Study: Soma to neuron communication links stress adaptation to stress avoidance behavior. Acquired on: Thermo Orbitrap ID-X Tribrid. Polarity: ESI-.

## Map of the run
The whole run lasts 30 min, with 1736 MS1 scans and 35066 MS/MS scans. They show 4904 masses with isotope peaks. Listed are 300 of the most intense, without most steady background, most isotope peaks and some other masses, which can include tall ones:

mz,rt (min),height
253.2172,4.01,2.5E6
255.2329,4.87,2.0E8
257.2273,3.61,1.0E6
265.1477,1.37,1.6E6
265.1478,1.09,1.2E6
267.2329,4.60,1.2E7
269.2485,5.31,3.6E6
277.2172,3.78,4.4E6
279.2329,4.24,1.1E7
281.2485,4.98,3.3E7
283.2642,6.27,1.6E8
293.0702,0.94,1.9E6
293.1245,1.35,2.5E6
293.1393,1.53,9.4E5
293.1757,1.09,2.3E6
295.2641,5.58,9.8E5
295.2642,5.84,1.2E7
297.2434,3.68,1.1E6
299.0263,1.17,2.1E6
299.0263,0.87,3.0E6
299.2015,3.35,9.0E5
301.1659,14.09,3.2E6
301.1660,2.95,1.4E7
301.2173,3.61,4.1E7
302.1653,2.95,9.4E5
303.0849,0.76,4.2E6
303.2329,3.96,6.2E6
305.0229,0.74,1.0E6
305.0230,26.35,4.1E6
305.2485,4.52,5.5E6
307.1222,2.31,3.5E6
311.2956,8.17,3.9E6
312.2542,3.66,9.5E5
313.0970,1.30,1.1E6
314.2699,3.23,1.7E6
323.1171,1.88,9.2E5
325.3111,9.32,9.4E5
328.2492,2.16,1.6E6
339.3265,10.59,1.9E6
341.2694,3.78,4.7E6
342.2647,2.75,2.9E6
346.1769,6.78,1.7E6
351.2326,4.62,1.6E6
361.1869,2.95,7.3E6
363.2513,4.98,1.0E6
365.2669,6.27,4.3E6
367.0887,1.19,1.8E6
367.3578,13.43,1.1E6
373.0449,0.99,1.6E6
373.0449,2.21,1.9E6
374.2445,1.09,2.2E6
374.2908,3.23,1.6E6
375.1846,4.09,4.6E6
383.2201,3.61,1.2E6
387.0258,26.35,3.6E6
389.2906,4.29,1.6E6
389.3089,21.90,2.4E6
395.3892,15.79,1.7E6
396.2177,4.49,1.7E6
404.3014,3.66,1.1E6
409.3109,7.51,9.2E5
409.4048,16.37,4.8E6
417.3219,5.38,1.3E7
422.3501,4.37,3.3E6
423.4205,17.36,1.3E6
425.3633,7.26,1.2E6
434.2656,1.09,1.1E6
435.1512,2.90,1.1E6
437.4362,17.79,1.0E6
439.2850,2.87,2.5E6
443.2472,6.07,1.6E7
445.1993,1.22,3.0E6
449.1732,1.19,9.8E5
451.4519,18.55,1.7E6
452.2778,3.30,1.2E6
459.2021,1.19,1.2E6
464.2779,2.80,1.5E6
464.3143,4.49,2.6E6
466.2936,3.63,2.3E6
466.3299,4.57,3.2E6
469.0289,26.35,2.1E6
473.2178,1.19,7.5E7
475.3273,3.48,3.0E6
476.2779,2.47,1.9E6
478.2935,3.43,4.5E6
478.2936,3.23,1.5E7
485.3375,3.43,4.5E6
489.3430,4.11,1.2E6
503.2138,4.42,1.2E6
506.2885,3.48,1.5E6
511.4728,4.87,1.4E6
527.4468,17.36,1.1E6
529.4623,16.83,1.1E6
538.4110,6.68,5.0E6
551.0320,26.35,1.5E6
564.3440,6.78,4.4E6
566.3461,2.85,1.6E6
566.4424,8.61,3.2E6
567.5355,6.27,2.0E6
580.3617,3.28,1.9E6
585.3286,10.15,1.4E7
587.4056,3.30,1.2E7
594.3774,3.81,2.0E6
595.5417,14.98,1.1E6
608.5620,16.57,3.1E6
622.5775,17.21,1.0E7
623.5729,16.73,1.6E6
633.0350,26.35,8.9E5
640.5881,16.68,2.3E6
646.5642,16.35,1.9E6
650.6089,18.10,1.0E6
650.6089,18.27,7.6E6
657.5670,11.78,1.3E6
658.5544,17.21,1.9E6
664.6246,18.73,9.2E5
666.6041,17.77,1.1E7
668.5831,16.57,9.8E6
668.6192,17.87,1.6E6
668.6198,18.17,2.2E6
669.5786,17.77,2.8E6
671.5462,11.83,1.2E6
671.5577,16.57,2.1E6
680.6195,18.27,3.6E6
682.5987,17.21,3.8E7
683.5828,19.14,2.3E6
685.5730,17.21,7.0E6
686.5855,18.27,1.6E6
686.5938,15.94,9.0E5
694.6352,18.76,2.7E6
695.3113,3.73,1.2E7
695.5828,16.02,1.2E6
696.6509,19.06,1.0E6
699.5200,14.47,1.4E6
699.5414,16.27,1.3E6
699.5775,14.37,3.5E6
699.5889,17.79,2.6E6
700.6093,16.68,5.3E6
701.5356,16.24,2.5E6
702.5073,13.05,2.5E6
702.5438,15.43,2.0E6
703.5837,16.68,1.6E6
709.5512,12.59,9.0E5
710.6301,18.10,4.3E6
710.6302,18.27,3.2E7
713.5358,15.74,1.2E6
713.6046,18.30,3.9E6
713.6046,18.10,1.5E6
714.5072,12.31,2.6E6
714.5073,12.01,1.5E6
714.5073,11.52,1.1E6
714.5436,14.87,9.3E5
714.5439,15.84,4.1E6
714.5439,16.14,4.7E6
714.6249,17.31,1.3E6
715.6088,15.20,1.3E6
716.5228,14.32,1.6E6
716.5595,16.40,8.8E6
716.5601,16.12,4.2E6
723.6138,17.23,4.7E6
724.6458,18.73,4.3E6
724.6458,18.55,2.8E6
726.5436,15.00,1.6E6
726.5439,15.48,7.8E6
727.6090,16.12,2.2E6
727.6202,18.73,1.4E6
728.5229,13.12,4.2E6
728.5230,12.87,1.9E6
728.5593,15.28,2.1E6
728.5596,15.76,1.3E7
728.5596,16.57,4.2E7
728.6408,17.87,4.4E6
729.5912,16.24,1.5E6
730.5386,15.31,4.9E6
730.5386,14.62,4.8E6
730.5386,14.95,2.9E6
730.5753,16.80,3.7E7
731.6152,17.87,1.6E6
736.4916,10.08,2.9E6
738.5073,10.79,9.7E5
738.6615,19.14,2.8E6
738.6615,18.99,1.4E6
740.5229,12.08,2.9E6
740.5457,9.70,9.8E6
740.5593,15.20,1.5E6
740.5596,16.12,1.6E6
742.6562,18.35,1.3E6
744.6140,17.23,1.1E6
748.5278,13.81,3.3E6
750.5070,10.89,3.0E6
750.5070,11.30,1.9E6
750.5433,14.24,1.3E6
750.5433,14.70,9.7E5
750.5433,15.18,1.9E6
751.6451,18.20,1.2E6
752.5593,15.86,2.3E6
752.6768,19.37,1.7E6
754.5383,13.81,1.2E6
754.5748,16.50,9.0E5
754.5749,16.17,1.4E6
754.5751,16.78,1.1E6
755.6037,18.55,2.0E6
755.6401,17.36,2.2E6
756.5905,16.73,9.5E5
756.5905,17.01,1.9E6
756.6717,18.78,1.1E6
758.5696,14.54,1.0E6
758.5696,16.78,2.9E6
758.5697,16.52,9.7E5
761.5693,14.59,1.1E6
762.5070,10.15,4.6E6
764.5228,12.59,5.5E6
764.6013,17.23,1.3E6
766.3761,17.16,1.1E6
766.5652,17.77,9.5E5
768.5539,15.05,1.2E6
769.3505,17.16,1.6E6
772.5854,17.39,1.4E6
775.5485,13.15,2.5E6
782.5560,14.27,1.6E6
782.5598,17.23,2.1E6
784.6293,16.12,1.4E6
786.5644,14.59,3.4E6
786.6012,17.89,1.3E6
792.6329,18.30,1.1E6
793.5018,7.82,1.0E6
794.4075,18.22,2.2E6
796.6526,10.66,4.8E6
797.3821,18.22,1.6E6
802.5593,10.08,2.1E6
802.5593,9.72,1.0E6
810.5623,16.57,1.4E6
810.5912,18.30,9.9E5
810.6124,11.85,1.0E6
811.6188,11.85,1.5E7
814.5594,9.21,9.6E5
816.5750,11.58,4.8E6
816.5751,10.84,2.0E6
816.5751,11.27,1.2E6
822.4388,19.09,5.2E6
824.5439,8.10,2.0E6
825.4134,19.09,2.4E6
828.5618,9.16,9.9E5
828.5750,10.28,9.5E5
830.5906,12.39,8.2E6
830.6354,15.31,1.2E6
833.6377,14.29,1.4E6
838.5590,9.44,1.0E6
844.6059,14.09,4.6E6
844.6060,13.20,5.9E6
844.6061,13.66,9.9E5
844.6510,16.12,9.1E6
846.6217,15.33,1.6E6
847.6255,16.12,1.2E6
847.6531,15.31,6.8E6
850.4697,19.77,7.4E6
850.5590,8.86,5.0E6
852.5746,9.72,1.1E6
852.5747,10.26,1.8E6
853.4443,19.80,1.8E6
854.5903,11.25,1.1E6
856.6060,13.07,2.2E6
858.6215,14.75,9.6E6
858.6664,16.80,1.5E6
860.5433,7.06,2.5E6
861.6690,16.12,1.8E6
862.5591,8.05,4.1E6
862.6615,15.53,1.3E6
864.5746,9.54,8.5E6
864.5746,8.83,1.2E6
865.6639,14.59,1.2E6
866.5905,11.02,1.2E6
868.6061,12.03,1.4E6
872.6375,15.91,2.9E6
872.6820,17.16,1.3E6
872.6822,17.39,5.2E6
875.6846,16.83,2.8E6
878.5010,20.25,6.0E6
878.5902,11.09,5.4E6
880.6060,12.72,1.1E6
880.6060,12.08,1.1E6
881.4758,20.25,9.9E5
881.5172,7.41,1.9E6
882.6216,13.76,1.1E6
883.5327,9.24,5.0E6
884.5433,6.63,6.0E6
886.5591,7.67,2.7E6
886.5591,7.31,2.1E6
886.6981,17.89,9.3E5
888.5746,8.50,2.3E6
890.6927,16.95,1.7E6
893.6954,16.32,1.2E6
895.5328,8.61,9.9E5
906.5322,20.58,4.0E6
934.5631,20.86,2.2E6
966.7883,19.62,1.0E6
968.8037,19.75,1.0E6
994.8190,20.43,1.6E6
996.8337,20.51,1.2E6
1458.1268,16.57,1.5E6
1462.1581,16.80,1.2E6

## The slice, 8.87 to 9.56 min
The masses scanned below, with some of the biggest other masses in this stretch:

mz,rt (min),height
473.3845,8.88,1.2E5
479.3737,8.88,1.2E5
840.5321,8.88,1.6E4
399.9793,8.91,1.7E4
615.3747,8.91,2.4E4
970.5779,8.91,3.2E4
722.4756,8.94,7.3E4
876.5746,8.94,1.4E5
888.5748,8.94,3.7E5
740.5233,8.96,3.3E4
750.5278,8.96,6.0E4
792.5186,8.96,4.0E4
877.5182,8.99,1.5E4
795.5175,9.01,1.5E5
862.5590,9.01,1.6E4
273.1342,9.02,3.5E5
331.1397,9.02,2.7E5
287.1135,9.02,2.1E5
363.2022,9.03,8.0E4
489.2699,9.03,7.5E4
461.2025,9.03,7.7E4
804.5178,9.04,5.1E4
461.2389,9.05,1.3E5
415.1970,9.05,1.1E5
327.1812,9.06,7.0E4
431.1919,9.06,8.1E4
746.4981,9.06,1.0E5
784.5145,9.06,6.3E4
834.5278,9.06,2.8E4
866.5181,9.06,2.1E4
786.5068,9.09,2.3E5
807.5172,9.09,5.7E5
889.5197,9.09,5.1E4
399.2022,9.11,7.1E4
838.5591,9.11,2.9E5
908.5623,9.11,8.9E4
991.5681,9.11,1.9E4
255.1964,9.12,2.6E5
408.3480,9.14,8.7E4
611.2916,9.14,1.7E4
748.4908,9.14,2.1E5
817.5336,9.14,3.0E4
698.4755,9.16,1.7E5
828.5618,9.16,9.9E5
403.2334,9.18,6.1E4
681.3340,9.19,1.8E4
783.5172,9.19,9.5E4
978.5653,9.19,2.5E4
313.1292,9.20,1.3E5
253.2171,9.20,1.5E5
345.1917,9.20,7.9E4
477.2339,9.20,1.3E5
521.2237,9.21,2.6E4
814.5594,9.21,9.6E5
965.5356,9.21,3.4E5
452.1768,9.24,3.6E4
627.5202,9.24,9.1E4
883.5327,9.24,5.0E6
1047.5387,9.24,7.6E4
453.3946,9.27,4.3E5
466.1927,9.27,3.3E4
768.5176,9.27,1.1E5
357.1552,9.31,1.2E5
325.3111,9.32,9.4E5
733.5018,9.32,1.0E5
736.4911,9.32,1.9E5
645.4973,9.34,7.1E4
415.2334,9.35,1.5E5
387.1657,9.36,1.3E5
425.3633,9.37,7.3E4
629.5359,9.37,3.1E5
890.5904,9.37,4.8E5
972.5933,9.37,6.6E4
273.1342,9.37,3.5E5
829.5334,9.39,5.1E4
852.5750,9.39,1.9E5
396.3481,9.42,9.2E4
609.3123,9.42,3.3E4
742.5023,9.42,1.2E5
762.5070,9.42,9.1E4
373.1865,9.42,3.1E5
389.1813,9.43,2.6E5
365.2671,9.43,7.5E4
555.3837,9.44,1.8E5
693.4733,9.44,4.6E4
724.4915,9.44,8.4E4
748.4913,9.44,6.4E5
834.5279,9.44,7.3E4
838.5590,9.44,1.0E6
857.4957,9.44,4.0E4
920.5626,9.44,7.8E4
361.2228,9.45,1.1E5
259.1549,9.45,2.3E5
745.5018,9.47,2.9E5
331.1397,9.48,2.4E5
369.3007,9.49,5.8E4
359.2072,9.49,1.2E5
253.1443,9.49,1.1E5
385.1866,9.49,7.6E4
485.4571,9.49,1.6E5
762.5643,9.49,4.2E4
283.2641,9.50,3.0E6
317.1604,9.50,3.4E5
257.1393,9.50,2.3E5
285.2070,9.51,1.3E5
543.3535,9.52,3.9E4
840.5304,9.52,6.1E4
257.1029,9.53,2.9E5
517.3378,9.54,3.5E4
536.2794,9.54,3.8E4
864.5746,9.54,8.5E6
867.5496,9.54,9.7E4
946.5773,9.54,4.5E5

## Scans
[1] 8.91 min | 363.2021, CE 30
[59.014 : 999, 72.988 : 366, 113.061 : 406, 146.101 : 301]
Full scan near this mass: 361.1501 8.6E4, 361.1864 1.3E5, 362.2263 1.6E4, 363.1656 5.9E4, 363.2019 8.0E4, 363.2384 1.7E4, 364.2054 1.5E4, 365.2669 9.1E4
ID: Ion formula C17H31O8-; adduct and structure open.
Fragment ions:
- 59.014 C2H3O2-
- 113.061 C6H9O2-

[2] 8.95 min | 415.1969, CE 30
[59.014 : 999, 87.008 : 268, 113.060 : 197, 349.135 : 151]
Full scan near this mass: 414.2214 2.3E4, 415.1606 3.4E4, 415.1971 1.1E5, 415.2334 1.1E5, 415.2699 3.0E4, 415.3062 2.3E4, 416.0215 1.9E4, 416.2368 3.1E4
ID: Ion formula C20H31O9-; adduct and structure open.
Fragment ions:
- 59.014 C2H3O2-
- 87.008 C3H3O3-
- 113.060 C6H9O2-

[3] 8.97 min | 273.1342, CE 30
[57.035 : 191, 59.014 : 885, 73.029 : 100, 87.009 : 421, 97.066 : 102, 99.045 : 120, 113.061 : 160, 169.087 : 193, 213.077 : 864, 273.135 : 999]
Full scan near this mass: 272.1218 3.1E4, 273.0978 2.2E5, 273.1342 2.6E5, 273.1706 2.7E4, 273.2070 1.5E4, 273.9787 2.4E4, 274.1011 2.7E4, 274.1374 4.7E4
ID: Ion formula C13H21O6-; adduct and structure open.
Fragment ions:
- 57.035 C3H5O-
- 59.014 C2H3O2-
- 73.029 C3H5O2-
- 87.009 C3H3O3-
- 97.066 C6H9O-
- 99.045 C5H7O2-
- 113.061 C6H9O2-
- 169.087 C9H13O3-
- 213.077 C10H13O5- loss of C3H8O
- 273.135 C13H21O6- (precursor)

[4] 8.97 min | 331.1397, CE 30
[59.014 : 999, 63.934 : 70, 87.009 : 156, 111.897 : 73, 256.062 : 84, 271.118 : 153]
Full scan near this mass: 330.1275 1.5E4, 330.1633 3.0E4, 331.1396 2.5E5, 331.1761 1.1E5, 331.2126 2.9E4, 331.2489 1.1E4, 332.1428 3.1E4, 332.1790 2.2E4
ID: Ion formula C15H23O8-; adduct and structure open.
Fragment ions:
- 59.014 C2H3O2-
- 87.009 C3H3O3-
- 271.118 C13H19O6- loss of C2H4O2

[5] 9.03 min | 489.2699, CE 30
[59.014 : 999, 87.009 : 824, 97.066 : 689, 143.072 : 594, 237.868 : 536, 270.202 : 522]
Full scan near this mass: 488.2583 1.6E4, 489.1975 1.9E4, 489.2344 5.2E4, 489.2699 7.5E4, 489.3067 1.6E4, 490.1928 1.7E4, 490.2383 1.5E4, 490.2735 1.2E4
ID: Ion formula probably C24H41O10-. This scan alone may not settle the call. The spectrum may be mixed.
Fragment ions:
- 59.014 C2H3O2-
- 87.009 C3H3O3-
- 97.066 C6H9O-
- 143.072 C7H11O3-

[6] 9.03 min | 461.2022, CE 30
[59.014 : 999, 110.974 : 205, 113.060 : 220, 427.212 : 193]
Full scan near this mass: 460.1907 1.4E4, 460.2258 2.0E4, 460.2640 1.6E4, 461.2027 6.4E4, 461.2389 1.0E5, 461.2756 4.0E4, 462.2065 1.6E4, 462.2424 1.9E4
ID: Ion formula C21H33O11-; adduct and structure open. This scan alone may not settle the call. The spectrum may be mixed.
Fragment ions:
- 59.014 C2H3O2-
- 113.060 C6H9O2-

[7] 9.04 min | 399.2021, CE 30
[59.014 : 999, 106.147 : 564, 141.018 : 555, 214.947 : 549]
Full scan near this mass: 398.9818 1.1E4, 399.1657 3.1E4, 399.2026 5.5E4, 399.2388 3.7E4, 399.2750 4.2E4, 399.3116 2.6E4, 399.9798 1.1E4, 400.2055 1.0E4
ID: Ion formula probably C20H31O8-. Some main peaks are unassigned, so the spectrum may be mixed. The spectrum may be mixed.

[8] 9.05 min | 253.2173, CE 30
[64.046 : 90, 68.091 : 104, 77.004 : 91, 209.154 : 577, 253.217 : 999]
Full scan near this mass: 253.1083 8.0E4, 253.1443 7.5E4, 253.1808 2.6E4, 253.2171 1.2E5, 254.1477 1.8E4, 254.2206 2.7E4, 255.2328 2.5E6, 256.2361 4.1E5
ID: Ion formula probably C16H29O2-. Possibly formed in the source. The spectrum may be mixed.
Fragment ions:
- 209.154 C13H21O2- loss of C3H8
- 253.217 C16H29O2- (precursor)

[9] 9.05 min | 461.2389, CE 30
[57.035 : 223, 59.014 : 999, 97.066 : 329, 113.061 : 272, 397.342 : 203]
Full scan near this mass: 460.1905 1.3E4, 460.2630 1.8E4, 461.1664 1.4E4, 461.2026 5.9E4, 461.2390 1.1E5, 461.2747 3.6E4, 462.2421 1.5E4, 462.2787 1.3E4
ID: Ion formula probably C22H37O10-. The spectrum may be mixed.
Fragment ions:
- 57.035 C3H5O-
- 59.014 C2H3O2-
- 97.066 C6H9O-
- 113.061 C6H9O2-

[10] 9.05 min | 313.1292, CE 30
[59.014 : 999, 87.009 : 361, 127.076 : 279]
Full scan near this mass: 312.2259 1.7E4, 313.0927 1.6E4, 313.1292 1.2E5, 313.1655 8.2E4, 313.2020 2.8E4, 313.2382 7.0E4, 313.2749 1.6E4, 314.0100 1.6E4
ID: Ion formula probably C15H21O7-. The spectrum may be mixed.
Fragment ions:
- 59.014 C2H3O2-
- 87.009 C3H3O3-
- 127.076 C7H11O2-

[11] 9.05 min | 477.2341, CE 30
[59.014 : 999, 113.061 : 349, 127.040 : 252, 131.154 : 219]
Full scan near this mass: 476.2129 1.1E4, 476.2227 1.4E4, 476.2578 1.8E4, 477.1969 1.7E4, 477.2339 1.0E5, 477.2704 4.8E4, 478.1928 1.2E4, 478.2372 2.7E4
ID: Ion formula C22H37O11-; adduct and structure open. This scan alone may not settle the call.
Fragment ions:
- 59.014 C2H3O2-
- 113.061 C6H9O2-
- 127.040 C6H7O3-

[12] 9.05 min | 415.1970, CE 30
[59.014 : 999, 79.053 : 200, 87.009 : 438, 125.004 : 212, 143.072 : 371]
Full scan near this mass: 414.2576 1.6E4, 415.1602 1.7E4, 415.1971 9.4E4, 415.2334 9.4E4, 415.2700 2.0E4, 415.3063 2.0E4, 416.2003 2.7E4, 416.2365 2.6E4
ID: Ion formula probably C20H31O9-. The spectrum may be mixed.
Fragment ions:
- 59.014 C2H3O2-
- 87.009 C3H3O3-
- 143.072 C7H11O3-

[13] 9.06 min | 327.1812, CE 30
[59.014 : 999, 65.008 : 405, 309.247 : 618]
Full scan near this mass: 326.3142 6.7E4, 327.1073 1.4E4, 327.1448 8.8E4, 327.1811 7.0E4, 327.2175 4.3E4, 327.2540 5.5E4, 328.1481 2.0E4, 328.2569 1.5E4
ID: Ion formula probably C17H27O6-. The spectrum may be mixed.

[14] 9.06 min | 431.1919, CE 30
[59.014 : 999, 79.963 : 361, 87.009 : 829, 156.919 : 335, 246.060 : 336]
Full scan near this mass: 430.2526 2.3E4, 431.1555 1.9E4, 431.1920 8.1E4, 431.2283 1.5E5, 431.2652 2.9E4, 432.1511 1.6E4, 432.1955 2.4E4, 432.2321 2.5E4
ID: Ion formula probably C20H31O10-. The spectrum may be mixed.
Fragment ions:
- 59.014 C2H3O2-
- 87.009 C3H3O3-

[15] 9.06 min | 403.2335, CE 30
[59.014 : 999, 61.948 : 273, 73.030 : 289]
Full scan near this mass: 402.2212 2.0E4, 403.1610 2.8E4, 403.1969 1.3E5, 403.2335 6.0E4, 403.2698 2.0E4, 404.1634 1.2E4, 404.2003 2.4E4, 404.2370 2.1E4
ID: Ion formula probably C20H35O8-. The spectrum may be mixed.
Fragment ions:
- 59.014 C2H3O2-
- 73.030 C3H5O2-

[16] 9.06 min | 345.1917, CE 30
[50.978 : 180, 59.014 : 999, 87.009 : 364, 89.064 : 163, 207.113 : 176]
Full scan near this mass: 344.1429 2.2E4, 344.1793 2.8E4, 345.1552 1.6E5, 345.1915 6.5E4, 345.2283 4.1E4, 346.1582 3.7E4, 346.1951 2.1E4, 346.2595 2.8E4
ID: Ion formula probably C17H29O7-. The spectrum may be mixed.
Fragment ions:
- 59.014 C2H3O2-
- 87.009 C3H3O3-

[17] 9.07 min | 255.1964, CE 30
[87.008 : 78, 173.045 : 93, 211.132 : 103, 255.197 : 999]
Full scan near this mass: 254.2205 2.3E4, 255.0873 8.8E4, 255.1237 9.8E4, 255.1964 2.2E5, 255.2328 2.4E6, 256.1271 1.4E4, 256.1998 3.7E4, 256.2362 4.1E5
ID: Ion formula C15H27O3-; adduct and structure open. This scan alone may not settle the call. The spectrum may be mixed.

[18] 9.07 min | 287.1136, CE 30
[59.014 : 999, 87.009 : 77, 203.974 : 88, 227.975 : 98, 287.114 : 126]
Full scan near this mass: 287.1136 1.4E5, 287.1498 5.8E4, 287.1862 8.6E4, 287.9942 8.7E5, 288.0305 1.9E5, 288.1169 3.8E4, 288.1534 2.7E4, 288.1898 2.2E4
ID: Ion formula probably C13H19O7-. The spectrum may be mixed.
Fragment ions:
- 59.014 C2H3O2-
- 87.009 C3H3O3-
- 287.114 C13H19O7- (precursor)

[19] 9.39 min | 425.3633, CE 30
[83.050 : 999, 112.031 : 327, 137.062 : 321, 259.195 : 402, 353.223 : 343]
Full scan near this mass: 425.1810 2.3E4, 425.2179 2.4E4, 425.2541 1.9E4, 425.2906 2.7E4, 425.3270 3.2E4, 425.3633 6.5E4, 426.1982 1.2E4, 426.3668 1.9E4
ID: Ion formula probably C26H49O4-. Likely class: Fatty Acyls. The spectrum may be mixed.
Fragment ions:
- 83.050 C5H7O-
- 137.062 C8H9O2-

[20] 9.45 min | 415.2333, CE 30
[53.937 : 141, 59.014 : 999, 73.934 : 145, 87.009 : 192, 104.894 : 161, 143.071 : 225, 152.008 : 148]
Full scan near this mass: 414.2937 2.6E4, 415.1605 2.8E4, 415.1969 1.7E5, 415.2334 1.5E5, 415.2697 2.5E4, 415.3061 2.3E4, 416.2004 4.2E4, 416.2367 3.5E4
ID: Ion formula C21H35O8-; adduct and structure open.
Fragment ions:
- 59.014 C2H3O2-
- 87.009 C3H3O3-
- 143.071 C7H11O3-

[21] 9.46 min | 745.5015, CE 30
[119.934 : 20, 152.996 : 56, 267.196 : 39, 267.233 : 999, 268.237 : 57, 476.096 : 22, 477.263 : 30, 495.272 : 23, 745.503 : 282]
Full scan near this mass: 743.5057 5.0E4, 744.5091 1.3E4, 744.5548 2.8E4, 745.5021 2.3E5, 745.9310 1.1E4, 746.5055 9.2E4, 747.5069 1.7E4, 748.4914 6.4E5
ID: PG 17:1_17:1, C40H75O10P, [M-H]-; phosphatidylglycerol (or its isomer BMP) by its class-specific fragments.
Fragment ions:
- 152.996 C3H6O5P-
- 267.233 C17H31O2-
- 745.503 C40H74O10P- (precursor)

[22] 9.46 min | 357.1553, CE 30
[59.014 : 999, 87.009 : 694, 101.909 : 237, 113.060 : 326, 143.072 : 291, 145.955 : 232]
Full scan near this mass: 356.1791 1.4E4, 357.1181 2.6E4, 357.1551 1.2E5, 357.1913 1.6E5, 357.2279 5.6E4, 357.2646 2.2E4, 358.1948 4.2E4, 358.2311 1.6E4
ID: Ion formula C17H25O8-; adduct and structure open.
Fragment ions:
- 59.014 C2H3O2-
- 87.009 C3H3O3-
- 113.060 C6H9O2-
- 143.072 C7H11O3-

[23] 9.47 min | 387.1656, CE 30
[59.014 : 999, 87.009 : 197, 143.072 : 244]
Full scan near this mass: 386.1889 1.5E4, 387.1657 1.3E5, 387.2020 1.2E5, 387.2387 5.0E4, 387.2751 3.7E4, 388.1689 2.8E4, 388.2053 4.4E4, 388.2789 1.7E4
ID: Ion formula C18H27O9-; adduct and structure open.
Fragment ions:
- 59.014 C2H3O2-
- 87.009 C3H3O3-
- 143.072 C7H11O3-

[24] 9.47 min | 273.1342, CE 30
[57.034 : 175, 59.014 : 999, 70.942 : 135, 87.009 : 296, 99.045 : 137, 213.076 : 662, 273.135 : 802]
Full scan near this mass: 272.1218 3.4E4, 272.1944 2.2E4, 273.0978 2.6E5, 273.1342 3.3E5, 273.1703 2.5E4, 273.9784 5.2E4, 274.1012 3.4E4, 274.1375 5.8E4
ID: Ion formula C13H21O6-; adduct and structure open.
Fragment ions:
- 57.034 C3H5O-
- 59.014 C2H3O2-
- 87.009 C3H3O3-
- 99.045 C5H7O2-
- 213.076 C10H13O5- loss of C3H8O
- 273.135 C13H21O6- (precursor)

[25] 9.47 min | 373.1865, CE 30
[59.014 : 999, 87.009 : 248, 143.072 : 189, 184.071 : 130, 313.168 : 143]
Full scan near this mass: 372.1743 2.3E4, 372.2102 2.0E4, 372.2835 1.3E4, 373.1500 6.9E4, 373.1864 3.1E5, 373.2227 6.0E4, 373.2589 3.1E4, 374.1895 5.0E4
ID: Ion formula C18H29O8-; adduct and structure open.
Fragment ions:
- 59.014 C2H3O2-
- 87.009 C3H3O3-
- 143.072 C7H11O3-

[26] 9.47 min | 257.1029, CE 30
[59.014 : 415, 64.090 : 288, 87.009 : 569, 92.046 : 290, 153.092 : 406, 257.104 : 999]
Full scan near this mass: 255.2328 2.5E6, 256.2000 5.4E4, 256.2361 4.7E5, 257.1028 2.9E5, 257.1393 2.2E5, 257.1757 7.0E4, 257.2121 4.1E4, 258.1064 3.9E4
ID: Ion formula C12H17O6-; adduct and structure open.
Fragment ions:
- 59.014 C2H3O2-
- 87.009 C3H3O3-
- 153.092 C9H13O2-
- 257.104 C12H17O6- (precursor)

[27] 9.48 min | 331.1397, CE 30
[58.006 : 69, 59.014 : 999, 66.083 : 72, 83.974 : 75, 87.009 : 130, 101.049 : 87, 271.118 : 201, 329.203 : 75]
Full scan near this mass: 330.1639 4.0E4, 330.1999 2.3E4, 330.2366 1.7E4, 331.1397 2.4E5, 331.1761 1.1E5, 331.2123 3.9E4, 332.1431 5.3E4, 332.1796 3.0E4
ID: Ion formula C15H23O8-; adduct and structure open.
Fragment ions:
- 59.014 C2H3O2-
- 87.009 C3H3O3-
- 271.118 C13H19O6- loss of C2H4O2

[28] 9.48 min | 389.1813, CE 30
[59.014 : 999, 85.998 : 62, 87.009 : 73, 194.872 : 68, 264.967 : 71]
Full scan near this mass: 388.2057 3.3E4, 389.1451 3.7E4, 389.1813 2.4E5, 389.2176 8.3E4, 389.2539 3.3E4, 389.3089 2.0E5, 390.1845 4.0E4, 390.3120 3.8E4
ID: Ion formula C18H29O9-; adduct and structure open.
Fragment ions:
- 59.014 C2H3O2-
- 87.009 C3H3O3-

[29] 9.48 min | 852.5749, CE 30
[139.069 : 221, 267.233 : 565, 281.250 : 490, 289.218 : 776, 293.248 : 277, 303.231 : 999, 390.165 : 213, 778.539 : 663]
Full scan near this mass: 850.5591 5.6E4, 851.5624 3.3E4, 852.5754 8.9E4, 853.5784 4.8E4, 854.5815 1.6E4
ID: The fragments point to phosphatidylcholine: PC 18:1_19:4, C45H80NO8P, [M+CH3COO]-. Chain lengths come from the fragments; sn-positions and double-bond positions are open.
Fragment ions:
- 267.233 C17H31O2-
- 289.218 C19H29O2-
- 293.248 C19H33O2-
- 778.539 C44H77NO8P- loss of C3H6O2

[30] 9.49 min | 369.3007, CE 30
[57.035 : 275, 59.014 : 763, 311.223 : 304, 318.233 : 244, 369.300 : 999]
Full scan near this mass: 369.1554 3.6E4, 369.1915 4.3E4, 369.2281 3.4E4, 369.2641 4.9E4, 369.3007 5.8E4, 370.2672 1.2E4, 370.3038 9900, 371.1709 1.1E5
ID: Ion formula C22H41O4-; adduct and structure open.
Fragment ions:
- 57.035 C3H5O-
- 59.014 C2H3O2-
- 311.223 C18H31O4- loss of C4H10
- 369.300 C22H41O4- (precursor)

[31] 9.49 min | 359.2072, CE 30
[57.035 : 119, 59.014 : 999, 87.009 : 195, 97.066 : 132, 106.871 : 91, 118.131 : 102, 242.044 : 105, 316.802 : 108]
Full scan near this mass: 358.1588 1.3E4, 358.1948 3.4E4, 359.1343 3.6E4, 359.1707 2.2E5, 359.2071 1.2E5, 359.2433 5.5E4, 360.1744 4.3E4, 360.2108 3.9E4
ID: Ion formula C18H31O7-; adduct and structure open.
Fragment ions:
- 57.035 C3H5O-
- 59.014 C2H3O2-
- 87.009 C3H3O3-
- 97.066 C6H9O-

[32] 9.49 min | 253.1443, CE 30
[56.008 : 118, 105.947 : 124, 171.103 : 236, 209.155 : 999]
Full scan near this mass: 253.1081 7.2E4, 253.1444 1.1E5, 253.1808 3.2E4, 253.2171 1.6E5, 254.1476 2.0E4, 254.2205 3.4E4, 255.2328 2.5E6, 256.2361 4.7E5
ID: Ion C14H21O4-, likely [M-H]- of C14H22O4; structure open.
Ranked candidates for C14H22O4 [M-H]-:
- C=C1C(=O)OC(CCCCCCCC)C1C(=O)O 0.32
- 4-methyl-2-octyl-5-oxo-2H-furan-3-carboxylic acid, CCCCCCCCC1OC(=O)C(C)=C1C(=O)O 0.06
- none of these 0.62
Fragment ions:
- 171.103 C9H15O3- loss of C5H6O
- 209.155 C13H21O2- loss of CO2

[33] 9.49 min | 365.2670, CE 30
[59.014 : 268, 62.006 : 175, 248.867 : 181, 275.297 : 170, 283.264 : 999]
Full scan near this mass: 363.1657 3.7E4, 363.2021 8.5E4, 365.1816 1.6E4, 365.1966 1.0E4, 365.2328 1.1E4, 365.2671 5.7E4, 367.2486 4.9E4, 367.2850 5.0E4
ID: Candidate ion formulas, none certain: C20H36F3O2-, score 0.10.

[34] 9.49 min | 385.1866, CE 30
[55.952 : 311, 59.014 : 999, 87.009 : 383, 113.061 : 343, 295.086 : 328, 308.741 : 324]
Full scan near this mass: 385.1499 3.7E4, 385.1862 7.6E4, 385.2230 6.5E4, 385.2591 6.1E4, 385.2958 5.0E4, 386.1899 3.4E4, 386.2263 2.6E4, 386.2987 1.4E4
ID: Ion formula C19H29O8-; adduct and structure open.
Fragment ions:
- 59.014 C2H3O2-
- 87.009 C3H3O3-
- 113.061 C6H9O2-

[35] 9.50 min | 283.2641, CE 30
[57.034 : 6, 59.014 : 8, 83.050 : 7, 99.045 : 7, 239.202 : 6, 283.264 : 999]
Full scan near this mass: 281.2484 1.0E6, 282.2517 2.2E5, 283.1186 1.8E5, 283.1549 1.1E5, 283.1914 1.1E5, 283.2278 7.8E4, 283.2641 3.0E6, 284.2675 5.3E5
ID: Ion formula C18H35O2-; adduct and structure open. Possibly formed in the source.
Fragment ions:
- 57.034 C3H5O-
- 59.014 C2H3O2-
- 83.050 C5H7O-
- 99.045 C5H7O2-
- 239.202 C15H27O2- loss of C3H8
- 283.264 C18H35O2- (precursor)

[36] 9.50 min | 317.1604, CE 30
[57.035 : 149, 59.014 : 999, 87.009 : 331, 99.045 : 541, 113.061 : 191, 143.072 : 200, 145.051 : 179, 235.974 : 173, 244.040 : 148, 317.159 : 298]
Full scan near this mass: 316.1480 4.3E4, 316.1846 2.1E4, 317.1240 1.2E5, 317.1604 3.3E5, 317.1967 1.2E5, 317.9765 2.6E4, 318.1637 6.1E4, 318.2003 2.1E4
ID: Ion formula C15H25O7-; adduct and structure open.
Fragment ions:
- 57.035 C3H5O-
- 59.014 C2H3O2-
- 87.009 C3H3O3-
- 99.045 C5H7O2-
- 113.061 C6H9O2-
- 143.072 C7H11O3-
- 145.051 C6H9O4-
- 317.159 C15H25O7- (precursor)

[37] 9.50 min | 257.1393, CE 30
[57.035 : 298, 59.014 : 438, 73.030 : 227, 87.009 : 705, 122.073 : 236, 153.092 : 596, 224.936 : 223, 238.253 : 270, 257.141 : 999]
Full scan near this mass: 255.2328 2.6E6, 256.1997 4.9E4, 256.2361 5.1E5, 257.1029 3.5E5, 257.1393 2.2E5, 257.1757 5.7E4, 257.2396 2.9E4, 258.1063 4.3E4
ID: Ion formula C13H21O5-; adduct and structure open.
Fragment ions:
- 57.035 C3H5O-
- 59.014 C2H3O2-
- 73.030 C3H5O2-
- 87.009 C3H3O3-
- 153.092 C9H13O2-
- 257.141 C13H21O5- (precursor)

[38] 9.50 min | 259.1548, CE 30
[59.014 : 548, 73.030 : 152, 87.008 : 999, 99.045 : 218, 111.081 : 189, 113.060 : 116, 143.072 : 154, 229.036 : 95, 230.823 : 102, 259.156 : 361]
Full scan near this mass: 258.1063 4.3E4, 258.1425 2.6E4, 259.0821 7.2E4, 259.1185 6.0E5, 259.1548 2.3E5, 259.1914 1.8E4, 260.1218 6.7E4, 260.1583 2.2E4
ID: Ion formula C13H23O5-; adduct and structure open.
Fragment ions:
- 59.014 C2H3O2-
- 73.030 C3H5O2-
- 87.008 C3H3O3-
- 99.045 C5H7O2-
- 111.081 C7H11O-
- 113.060 C6H9O2-
- 143.072 C7H11O3-
- 259.156 C13H23O5- (precursor)

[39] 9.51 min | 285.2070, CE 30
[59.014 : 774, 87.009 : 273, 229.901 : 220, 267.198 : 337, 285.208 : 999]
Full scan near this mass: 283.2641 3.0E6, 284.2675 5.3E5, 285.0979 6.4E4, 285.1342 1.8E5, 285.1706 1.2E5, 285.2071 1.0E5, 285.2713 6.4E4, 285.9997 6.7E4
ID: Ion formula C16H29O4-; adduct and structure open.
Fragment ions:
- 59.014 C2H3O2-
- 87.009 C3H3O3-
- 285.208 C16H29O4- (precursor)

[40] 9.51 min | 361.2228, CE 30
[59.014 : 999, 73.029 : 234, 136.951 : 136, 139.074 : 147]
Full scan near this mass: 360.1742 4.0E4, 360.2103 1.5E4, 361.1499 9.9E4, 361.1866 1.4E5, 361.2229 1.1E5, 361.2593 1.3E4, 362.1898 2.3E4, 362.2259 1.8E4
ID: Ion formula C18H33O7-; adduct and structure open.
Fragment ions:
- 59.014 C2H3O2-
- 73.029 C3H5O2-

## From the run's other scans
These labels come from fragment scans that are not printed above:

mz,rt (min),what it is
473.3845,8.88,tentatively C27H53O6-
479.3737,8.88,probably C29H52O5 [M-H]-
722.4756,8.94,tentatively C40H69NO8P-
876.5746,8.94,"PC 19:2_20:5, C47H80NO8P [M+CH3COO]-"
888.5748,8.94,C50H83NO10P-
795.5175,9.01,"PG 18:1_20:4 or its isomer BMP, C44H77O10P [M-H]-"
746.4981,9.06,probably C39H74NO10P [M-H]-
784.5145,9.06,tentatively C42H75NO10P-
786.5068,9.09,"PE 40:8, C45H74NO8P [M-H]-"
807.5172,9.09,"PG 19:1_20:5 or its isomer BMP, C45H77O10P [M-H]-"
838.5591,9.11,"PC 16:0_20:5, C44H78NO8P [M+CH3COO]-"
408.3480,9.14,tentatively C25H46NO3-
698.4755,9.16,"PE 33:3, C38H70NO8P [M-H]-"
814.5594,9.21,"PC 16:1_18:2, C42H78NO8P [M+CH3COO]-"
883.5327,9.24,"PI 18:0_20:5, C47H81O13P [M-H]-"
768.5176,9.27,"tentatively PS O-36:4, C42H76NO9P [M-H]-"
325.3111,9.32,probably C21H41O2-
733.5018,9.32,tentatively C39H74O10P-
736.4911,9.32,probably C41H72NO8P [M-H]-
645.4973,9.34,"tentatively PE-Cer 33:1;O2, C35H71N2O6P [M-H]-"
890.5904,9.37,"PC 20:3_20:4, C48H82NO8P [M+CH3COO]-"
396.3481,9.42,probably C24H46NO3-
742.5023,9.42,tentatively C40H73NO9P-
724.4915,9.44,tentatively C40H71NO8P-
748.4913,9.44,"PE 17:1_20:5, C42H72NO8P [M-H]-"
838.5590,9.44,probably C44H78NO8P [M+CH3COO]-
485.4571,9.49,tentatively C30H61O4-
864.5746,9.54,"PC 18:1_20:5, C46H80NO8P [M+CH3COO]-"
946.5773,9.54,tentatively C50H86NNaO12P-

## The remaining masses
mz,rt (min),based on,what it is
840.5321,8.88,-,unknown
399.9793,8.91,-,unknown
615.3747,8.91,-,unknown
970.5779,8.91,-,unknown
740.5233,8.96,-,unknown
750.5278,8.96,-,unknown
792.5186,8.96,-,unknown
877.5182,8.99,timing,probably [M-H+CH3COONa]- of the molecule that gives 795.5175 (PG 18:1_20:4 or its isomer BMP)
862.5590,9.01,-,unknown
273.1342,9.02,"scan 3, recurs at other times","C13H21O6- (perhaps background, or a peak's tail)"
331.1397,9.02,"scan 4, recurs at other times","C15H23O8- (perhaps background, or a peak's tail)"
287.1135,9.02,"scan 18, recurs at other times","tentatively C13H19O7- (the spectrum may be mixed) (perhaps background, or a peak's tail)"
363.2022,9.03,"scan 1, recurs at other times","C17H31O8- (perhaps background, or a peak's tail)"
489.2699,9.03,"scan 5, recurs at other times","tentatively C24H41O10- (the spectrum may be mixed) (perhaps background, or a peak's tail)"
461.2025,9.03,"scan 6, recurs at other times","probably C21H33O11- (the spectrum may be mixed) (perhaps background, or a peak's tail)"
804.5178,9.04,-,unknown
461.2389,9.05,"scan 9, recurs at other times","tentatively C22H37O10- (the spectrum may be mixed) (perhaps background, or a peak's tail)"
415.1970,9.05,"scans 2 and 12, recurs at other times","C20H31O9- (perhaps background, or a peak's tail)"
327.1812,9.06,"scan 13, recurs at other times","tentatively C17H27O6- (the spectrum may be mixed) (perhaps background, or a peak's tail)"
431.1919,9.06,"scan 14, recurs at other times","tentatively C20H31O10- (the spectrum may be mixed) (perhaps background, or a peak's tail)"
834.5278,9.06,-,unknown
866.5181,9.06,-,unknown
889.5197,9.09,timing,probably [M-H+CH3COONa]- of the molecule that gives 807.5172 (PG 19:1_20:5 or its isomer BMP)
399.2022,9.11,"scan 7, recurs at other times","tentatively C20H31O8- (the spectrum may be mixed) (perhaps background, or a peak's tail)"
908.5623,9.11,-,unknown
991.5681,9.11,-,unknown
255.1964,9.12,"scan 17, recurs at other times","probably C15H27O3- (the spectrum may be mixed) (perhaps background, or a peak's tail)"
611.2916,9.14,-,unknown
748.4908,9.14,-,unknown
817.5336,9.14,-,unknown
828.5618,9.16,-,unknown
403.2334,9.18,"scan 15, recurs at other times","tentatively C20H35O8- (the spectrum may be mixed) (perhaps background, or a peak's tail)"
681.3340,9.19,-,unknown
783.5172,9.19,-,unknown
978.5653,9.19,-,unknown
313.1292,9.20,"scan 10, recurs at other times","tentatively C15H21O7- (the spectrum may be mixed) (perhaps background, or a peak's tail)"
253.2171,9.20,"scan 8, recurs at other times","tentatively C16H29O2- (the spectrum may be mixed) (perhaps background, or a peak's tail)"
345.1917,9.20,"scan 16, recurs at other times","tentatively C17H29O7- (the spectrum may be mixed) (perhaps background, or a peak's tail)"
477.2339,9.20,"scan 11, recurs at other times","probably C22H37O11- (perhaps background, or a peak's tail)"
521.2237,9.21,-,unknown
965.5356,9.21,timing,probably [M-H+CH3COONa]- of the molecule that gives 883.5327 (PI 18:0_20:5)
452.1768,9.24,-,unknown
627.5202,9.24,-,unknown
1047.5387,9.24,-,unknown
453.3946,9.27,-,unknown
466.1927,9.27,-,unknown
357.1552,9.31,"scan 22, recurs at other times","C17H25O8- (perhaps background, or a peak's tail)"
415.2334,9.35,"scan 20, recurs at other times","C21H35O8- (perhaps background, or a peak's tail)"
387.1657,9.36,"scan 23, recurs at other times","C18H27O9- (perhaps background, or a peak's tail)"
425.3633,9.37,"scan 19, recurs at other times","tentatively C26H49O4- (the spectrum may be mixed) (perhaps background, or a peak's tail)"
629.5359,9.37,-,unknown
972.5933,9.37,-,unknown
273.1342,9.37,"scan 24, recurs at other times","C13H21O6- (perhaps background, or a peak's tail)"
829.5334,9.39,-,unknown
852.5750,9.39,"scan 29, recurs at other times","PC 18:1_19:4, C45H80NO8P [M+CH3COO]- (perhaps background, or a peak's tail)"
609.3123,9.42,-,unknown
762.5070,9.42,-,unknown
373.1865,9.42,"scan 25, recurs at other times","C18H29O8- (perhaps background, or a peak's tail)"
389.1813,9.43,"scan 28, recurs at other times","C18H29O9- (perhaps background, or a peak's tail)"
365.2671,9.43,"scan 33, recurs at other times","unknown (perhaps background, or a peak's tail)"
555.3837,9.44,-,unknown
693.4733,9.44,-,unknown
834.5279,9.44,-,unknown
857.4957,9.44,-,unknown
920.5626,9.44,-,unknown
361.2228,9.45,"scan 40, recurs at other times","C18H33O7- (perhaps background, or a peak's tail)"
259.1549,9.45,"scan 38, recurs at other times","C13H23O5- (perhaps background, or a peak's tail)"
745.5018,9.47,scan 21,"PG 17:1_17:1 or its isomer BMP, C40H75O10P [M-H]-"
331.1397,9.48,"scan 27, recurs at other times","C15H23O8- (perhaps background, or a peak's tail)"
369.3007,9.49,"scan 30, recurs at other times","C22H41O4- (perhaps background, or a peak's tail)"
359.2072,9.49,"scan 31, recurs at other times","C18H31O7- (perhaps background, or a peak's tail)"
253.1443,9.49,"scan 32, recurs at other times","probably C14H22O4 [M-H]- (perhaps background, or a peak's tail)"
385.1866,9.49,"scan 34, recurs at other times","C19H29O8- (perhaps background, or a peak's tail)"
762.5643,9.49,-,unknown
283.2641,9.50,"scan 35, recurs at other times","C18H35O2- (perhaps background, or a peak's tail)"
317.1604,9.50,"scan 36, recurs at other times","C15H25O7- (perhaps background, or a peak's tail)"
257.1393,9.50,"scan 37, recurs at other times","C13H21O5- (perhaps background, or a peak's tail)"
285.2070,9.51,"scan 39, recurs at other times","C16H29O4- (perhaps background, or a peak's tail)"
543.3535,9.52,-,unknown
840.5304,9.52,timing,probably [M+Cl]- of the molecule that gives 864.5746 (PC 18:1_20:5)
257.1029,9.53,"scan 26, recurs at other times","C12H17O6- (perhaps background, or a peak's tail)"
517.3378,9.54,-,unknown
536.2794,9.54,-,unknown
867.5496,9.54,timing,probably [M+NO3]- of the molecule that gives 864.5746 (PC 18:1_20:5)

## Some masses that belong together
- At 9.01 min, 2 masses probably come from one molecule, PG 18:1_20:4 or its isomer BMP (C44H77O10P): 795.5175 [M-H]- and 877.5182 [M-H+CH3COONa]-.
- At 9.09 min, 2 masses probably come from one molecule, PG 19:1_20:5 or its isomer BMP (C45H77O10P): 807.5172 [M-H]- and 889.5197 [M-H+CH3COONa]-.
- At 9.24 min, 2 masses probably come from one molecule, PI 18:0_20:5 (C47H81O13P): 883.5327 [M-H]- and 965.5356 [M-H+CH3COONa]-.
- At 9.54 min, 3 masses probably come from one molecule, PC 18:1_20:5 (C46H80NO8P): 864.5746 [M+CH3COO]-, 840.5304 [M+Cl]- and 867.5496 [M+NO3]-.